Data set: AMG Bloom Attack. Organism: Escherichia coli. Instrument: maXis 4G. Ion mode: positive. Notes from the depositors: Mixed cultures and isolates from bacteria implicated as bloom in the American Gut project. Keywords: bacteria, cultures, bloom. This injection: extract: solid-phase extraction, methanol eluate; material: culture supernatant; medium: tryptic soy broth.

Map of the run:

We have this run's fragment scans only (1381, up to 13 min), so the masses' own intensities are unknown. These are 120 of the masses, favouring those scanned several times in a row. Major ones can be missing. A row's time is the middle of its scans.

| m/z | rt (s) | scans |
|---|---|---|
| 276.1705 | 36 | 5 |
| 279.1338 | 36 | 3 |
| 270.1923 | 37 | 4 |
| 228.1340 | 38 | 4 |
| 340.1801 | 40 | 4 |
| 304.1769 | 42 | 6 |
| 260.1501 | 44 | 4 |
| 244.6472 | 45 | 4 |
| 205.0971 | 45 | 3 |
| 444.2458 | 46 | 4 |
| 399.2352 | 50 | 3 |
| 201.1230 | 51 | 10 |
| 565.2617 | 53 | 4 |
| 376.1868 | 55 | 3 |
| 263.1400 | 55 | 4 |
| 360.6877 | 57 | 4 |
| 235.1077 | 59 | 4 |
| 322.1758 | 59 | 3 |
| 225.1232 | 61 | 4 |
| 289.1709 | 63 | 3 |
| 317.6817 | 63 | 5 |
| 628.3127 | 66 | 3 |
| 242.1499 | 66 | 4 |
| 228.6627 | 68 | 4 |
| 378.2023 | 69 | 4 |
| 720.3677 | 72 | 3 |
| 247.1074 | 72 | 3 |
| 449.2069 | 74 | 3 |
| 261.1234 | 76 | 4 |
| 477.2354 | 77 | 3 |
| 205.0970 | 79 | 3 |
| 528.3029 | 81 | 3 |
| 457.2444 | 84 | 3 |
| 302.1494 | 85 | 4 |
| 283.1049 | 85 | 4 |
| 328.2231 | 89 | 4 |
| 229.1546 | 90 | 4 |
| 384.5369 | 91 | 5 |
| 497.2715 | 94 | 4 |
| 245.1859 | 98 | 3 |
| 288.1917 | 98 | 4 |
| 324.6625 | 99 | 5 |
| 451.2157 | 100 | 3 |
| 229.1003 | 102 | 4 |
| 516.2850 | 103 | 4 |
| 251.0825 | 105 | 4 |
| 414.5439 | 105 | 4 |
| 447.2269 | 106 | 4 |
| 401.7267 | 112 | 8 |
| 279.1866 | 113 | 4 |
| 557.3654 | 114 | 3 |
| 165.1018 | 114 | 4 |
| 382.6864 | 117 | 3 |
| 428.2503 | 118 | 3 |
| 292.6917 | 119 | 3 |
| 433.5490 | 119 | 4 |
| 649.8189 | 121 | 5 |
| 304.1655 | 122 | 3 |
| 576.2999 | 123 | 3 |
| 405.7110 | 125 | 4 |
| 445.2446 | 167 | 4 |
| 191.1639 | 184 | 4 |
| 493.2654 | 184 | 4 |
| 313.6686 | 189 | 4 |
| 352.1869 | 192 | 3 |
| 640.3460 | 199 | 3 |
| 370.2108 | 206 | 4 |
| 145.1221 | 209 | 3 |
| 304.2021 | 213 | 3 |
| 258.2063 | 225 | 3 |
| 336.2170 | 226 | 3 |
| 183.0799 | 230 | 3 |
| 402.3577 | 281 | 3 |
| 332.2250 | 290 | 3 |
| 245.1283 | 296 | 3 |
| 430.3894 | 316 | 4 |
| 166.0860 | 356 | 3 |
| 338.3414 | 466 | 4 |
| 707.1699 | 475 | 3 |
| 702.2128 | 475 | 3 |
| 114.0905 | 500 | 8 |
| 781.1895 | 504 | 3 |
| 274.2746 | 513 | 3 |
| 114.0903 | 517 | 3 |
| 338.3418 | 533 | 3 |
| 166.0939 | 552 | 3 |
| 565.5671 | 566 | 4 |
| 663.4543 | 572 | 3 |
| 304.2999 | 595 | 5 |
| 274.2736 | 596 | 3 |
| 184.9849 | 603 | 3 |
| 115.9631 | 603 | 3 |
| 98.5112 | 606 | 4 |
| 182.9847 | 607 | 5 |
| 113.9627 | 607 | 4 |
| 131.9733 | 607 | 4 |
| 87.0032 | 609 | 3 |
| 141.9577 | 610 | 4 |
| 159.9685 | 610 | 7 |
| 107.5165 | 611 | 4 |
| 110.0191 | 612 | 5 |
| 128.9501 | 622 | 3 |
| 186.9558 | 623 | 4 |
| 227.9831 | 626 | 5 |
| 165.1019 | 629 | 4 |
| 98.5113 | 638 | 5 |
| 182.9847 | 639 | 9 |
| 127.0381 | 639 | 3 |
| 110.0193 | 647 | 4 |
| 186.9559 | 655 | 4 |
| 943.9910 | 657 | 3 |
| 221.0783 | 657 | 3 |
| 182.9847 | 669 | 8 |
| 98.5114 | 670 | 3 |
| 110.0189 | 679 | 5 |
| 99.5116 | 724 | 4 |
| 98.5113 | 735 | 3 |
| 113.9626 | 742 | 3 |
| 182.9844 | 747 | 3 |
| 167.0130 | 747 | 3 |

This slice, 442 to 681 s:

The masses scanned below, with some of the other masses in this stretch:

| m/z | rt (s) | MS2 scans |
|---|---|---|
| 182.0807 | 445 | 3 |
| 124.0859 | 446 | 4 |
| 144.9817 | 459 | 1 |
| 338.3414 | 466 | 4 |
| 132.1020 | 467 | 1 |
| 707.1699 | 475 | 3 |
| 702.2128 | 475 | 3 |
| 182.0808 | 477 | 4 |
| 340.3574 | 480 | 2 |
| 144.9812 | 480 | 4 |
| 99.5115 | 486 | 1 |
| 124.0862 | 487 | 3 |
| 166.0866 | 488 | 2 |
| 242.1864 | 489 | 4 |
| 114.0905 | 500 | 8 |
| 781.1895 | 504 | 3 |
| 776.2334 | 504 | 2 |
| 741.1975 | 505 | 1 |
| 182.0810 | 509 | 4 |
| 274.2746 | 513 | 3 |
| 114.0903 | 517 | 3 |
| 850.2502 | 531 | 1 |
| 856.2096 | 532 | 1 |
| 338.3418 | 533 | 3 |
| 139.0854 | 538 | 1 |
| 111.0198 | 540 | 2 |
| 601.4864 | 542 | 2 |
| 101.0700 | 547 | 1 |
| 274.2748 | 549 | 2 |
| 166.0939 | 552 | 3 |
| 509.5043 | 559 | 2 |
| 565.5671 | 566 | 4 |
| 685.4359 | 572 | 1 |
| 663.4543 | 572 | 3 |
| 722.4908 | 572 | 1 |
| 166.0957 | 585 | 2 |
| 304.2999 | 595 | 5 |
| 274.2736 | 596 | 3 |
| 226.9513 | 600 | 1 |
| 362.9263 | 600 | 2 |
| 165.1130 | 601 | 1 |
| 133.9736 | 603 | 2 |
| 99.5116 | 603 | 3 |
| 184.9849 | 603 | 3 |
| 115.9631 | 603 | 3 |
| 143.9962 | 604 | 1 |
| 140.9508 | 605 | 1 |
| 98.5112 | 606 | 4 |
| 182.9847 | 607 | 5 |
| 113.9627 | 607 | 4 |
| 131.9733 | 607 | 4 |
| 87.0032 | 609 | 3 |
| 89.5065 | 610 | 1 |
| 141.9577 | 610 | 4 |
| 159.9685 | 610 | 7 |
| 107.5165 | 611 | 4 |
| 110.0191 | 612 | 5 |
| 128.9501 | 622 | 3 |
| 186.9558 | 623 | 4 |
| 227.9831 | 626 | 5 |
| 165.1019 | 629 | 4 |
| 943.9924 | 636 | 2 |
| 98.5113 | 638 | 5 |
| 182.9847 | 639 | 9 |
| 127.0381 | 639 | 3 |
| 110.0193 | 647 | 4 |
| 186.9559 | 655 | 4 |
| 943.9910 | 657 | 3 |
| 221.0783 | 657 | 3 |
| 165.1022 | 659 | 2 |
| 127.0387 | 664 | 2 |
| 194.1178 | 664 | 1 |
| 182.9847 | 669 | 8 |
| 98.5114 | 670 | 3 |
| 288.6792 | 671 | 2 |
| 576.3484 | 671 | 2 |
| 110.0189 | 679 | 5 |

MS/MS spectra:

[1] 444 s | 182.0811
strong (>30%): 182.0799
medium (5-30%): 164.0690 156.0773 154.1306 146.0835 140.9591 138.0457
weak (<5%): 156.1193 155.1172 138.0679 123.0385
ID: Ion formula probably C9H12NO3+.

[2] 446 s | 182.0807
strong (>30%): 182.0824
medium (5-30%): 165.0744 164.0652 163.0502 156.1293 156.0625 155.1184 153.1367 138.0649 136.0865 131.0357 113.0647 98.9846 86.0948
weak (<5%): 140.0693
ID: Losses from the precursor: C2H2O to 140.0693.

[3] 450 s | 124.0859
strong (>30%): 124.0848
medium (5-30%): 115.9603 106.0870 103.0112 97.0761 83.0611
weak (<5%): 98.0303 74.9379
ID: The ion is C6H10N3+. A better scan would help confirm this.

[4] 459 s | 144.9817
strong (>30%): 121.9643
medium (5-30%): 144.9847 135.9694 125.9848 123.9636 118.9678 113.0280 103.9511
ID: Reads as inorganic or metal-containing ion.

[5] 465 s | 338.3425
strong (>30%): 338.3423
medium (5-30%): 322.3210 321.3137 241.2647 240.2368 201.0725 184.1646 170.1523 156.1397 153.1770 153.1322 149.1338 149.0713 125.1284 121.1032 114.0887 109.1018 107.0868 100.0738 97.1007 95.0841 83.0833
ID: The ion is C22H44NO+.

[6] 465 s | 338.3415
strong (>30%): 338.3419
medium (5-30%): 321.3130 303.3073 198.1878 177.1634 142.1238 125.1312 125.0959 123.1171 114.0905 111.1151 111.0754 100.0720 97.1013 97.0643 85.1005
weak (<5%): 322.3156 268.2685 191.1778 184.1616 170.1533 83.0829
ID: Tentatively the lipid FA 22:1 amide (C22H43NO, [M+H]+).
Assigned peaks: m/z 85.1005 C6H13+; m/z 97.0643 C6H9O+; m/z 97.1013 C7H13+; m/z 111.1151 C8H15+; m/z 114.0905 C6H12NO+; m/z 123.1171 C9H15+; m/z 125.0959 C8H13O+; m/z 125.1312 C9H17+; m/z 170.1533 C10H20NO+; m/z 177.1634 C13H21+; m/z 321.3130 C22H41O+; m/z 338.3419 C22H44NO+ precursor

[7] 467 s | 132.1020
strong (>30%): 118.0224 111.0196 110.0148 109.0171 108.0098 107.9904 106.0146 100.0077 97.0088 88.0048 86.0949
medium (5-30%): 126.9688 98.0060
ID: [M+H]+ of C6H13NO2; a weak lead is Leucine, CC(C)CC(N)C(=O)O or something close to it. Some main peaks are unassigned, so the spectrum may be mixed.

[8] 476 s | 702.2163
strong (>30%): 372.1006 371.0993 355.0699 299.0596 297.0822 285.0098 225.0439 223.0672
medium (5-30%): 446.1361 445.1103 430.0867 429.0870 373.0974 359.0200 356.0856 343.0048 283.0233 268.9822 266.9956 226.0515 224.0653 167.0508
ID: Reads as siloxane background ion.

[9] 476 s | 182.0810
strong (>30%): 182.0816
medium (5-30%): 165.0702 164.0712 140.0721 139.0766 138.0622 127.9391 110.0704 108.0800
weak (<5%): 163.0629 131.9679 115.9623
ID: Ion formula probably C9H12NO3+.

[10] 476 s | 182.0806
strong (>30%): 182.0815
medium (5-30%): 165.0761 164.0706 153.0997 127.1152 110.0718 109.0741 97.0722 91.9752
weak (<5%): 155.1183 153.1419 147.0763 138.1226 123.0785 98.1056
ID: Ion formula probably C9H12NO3+.

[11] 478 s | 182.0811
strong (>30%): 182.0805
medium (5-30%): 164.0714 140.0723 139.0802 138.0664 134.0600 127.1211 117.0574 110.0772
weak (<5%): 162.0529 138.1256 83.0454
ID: Ion formula probably C9H12NO3+.

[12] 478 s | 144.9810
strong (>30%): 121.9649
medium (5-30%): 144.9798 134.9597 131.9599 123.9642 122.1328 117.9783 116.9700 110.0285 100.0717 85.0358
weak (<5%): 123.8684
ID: Reads as inorganic or metal-containing ion.

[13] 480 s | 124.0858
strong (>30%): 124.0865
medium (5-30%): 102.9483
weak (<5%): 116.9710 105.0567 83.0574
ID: The ion is C6H10N3+. A better scan would help confirm this.

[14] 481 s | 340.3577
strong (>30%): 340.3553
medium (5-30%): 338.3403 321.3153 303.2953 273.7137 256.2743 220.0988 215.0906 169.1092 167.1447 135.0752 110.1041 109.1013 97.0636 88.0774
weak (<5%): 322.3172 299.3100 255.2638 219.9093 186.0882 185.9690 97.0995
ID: Ion formula probably C22H46NO+. A better scan would help confirm this.

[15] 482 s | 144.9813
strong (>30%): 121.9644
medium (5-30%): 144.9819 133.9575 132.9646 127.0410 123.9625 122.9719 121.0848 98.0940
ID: Reads as inorganic or metal-containing ion.

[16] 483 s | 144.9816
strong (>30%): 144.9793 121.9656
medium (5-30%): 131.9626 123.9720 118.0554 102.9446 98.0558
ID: Reads as inorganic or metal-containing ion.

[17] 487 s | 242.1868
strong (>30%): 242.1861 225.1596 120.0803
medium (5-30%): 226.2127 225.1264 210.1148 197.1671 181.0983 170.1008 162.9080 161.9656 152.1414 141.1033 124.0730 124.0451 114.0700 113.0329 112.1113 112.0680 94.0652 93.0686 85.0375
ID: Ion formula probably C12H24N3O2+.
Assigned peaks: m/z 85.0375 C3H5N2O+; m/z 93.0686 C7H9+; m/z 94.0652 C6H8N+; m/z 112.1113 C7H14N+; m/z 113.0329 C4H5N2O2+; m/z 120.0803 C8H10N+; m/z 152.1414 C10H18N+; m/z 225.1596 C12H21N2O2+; m/z 242.1861 C12H24N3O2+ precursor

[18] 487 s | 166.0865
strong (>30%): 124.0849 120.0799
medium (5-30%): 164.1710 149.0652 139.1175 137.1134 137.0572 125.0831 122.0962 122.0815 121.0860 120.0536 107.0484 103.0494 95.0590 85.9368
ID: Losses from the precursor: CH2O2 to 120.0799. Small ions: 122.0962 C8H12N+.

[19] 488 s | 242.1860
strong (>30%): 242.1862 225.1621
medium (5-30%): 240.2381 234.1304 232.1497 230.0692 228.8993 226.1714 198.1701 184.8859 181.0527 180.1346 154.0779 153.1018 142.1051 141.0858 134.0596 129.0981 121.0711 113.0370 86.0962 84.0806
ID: Ion formula probably C12H24N3O2+. A better scan would help confirm this.

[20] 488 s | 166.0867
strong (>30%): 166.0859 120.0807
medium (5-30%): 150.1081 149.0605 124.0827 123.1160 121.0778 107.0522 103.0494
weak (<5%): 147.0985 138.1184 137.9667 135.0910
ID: Tentatively Phenylalanine, NC(Cc1ccccc1)C(=O)O (C9H11NO2, [M+H]+). A better scan would help confirm this.
Assigned peaks: m/z 120.0807 C8H10N+; m/z 166.0859 C9H12NO2+ precursor
Candidates for C9H11NO2 [M+H]+, with the chance of each: Phenylalanine, NC(Cc1ccccc1)C(=O)O: 0.62; not listed: 0.38

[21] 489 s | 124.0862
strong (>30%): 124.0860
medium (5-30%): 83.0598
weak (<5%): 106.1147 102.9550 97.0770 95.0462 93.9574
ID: Ion formula probably C6H10N3+.
Assigned peaks: m/z 83.0598 C4H7N2+; m/z 97.0770 C5H9N2+; m/z 124.0860 C6H10N3+ precursor

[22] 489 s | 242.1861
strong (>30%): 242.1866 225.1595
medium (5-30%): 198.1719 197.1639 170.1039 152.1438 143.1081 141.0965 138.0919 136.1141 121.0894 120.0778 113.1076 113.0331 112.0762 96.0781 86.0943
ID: Likely formula C12H23N3O2 ([M+H]+, ion C12H24N3O2+).
Assigned peaks: m/z 86.0943 C5H12N+; m/z 112.0762 C6H10NO+; m/z 113.0331 C4H5N2O2+; m/z 113.1076 C6H13N2+; m/z 138.0919 C8H12NO+; m/z 152.1438 C10H18N+; m/z 197.1639 C11H21N2O+; m/z 225.1595 C12H21N2O2+; m/z 242.1866 C12H24N3O2+ precursor
Candidates for C12H23N3O2 [M+H]+, with the chance of each: 3-(4-aminobutyl)-6-(2-methylpropyl)piperazine-2,5-dione, CC(C)CC1NC(=O)C(CCCCN)NC1=O: 0.12; 3-(4-aminobutyl)-6-[(2S)-butan-2-yl]piperazine-2,5-dione, CCC(C)C1NC(=O)C(CCCCN)NC1=O (in silico): 0.06; not listed: 0.82

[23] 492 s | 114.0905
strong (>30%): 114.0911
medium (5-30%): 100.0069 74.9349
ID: Ion formula probably C6H12NO+. A better scan would help confirm this.

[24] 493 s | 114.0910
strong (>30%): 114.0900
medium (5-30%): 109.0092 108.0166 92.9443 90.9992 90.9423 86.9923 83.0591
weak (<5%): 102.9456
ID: Ion formula probably C6H12NO+.

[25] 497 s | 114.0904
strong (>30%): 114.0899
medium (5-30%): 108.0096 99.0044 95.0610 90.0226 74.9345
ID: The ion is C6H12NO+. A better scan would help confirm this.

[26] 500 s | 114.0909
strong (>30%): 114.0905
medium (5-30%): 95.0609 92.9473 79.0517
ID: Ion formula probably C6H12NO+.

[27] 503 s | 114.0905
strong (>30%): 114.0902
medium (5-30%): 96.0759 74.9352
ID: Ion formula probably C6H12NO+. A better scan would help confirm this.

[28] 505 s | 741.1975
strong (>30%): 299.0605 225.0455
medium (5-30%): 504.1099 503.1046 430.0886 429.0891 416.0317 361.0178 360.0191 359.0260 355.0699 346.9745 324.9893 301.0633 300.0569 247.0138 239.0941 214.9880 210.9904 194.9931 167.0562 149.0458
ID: Reads as siloxane background ion. A better scan would help confirm this.

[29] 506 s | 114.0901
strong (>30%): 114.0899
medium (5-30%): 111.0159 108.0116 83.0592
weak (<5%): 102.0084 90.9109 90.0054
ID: Ion formula probably C6H12NO+. A better scan would help confirm this.

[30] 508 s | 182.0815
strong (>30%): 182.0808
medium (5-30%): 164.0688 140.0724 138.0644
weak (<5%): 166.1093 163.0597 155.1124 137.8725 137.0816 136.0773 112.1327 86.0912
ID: Likely formula C9H11NO3 ([M+H]+, ion C9H12NO3+).

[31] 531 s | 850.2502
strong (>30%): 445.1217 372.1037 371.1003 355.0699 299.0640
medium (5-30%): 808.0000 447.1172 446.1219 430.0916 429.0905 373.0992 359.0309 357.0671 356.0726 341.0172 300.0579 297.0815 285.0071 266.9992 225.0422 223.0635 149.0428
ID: Reads as siloxane background ion.

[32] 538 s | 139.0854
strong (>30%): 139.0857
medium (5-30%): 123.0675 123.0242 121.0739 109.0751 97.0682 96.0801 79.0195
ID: Ion formula probably C7H11N2O+. A better scan would help confirm this.
Assigned peaks: m/z 96.0801 C6H10N+; m/z 109.0751 C6H9N2+; m/z 121.0739 C7H9N2+; m/z 139.0857 C7H11N2O+ precursor
Candidates for C7H10N2O [M+H]+, with the chance of each: 4,4a,5,8-tetrahydro-2H-pyrido[2,3-d][1,3]oxazine, C1=CNC2=NCOCC2C1: 0.17; 2-isocyano-N-prop-2-enylpropanamide, [C-]#[N+]C(C)C(=O)NCC=C: 0.05; (3-amino-5-methyl-4-pyridinyl)methanol, Cc1cncc(N)c1CO: 0.05; not listed: 0.73

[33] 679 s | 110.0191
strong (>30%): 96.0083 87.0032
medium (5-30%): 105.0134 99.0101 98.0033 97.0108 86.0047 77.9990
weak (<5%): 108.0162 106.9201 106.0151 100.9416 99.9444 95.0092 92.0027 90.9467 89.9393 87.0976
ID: Reads as inorganic or metal-containing ion.

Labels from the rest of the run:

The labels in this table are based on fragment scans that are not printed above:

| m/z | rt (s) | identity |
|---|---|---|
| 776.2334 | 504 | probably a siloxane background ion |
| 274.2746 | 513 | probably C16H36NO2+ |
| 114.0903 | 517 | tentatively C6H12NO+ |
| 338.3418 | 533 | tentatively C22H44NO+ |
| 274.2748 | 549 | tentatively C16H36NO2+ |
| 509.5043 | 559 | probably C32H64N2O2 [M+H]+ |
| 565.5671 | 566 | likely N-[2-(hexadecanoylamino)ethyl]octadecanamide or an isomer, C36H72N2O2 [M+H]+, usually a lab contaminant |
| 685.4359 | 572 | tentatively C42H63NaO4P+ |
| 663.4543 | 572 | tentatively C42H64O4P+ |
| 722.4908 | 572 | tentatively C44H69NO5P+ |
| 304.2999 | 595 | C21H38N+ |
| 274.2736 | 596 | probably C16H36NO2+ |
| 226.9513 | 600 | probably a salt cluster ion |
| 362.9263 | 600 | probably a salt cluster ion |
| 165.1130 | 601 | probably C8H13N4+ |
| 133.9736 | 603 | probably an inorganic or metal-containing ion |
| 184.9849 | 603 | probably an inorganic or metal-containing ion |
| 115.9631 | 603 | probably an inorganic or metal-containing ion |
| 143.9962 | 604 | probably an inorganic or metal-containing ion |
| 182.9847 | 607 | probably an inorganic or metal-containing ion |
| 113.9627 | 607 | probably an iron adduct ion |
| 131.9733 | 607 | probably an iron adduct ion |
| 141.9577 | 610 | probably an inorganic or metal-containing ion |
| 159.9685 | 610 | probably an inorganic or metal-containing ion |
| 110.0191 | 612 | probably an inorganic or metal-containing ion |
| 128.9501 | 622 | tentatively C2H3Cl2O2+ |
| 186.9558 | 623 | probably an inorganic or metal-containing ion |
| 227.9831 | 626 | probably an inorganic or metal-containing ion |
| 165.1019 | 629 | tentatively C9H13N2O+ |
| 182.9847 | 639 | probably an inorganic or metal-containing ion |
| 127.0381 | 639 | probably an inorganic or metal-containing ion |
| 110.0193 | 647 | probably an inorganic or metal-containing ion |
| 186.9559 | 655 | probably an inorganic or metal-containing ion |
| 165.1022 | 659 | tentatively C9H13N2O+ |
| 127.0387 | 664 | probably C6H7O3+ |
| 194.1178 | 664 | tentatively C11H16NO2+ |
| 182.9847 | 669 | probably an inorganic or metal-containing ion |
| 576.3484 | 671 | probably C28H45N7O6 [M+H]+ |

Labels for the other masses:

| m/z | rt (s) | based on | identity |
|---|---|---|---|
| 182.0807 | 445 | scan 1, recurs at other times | tentatively C9H12NO3+ (perhaps background, or a peak's tail) |
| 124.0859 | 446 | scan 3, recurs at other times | probably C6H10N3+ (perhaps background, or a peak's tail) |
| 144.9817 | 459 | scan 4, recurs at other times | probably an inorganic or metal-containing ion (perhaps background, or a peak's tail) |
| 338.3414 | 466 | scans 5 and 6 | tentatively FA 22:1 amide, C22H43NO [M+H]+, usually a lab contaminant |
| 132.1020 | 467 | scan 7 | tentatively Leucine or an isomer, C6H13NO2 [M+H]+ (the spectrum may be mixed) |
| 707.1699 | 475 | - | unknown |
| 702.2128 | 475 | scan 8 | probably a siloxane background ion |
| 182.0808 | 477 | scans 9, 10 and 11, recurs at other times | tentatively C9H12NO3+ (perhaps background, or a peak's tail) |
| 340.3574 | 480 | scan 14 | tentatively C22H46NO+ |
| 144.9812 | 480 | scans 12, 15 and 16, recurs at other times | probably an inorganic or metal-containing ion (perhaps background, or a peak's tail) |
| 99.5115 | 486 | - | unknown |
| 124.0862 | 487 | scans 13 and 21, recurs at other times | probably C6H10N3+ (perhaps background, or a peak's tail) |
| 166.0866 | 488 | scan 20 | tentatively Phenylalanine, C9H11NO2 [M+H]+ |
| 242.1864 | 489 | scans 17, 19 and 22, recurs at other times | probably C12H23N3O2 [M+H]+ (perhaps background, or a peak's tail) |
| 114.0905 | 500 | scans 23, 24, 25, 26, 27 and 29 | tentatively C6H12NO+ |
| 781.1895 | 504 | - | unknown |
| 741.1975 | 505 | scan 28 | probably a siloxane background ion |
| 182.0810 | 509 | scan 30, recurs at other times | probably C9H11NO3 [M+H]+ (perhaps background, or a peak's tail) |
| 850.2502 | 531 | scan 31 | probably a siloxane background ion |
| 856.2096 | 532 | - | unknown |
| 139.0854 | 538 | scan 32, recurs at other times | tentatively C7H11N2O+ (perhaps background, or a peak's tail) |
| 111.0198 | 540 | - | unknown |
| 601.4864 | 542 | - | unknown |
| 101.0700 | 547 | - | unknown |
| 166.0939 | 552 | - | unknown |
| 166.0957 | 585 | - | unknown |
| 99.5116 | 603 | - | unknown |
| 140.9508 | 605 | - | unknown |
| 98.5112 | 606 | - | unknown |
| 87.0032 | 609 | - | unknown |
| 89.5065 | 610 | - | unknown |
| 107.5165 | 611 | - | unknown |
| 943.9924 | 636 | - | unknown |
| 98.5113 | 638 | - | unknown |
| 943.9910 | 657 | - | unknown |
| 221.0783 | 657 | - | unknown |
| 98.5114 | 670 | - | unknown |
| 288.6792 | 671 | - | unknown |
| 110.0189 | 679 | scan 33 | probably an inorganic or metal-containing ion |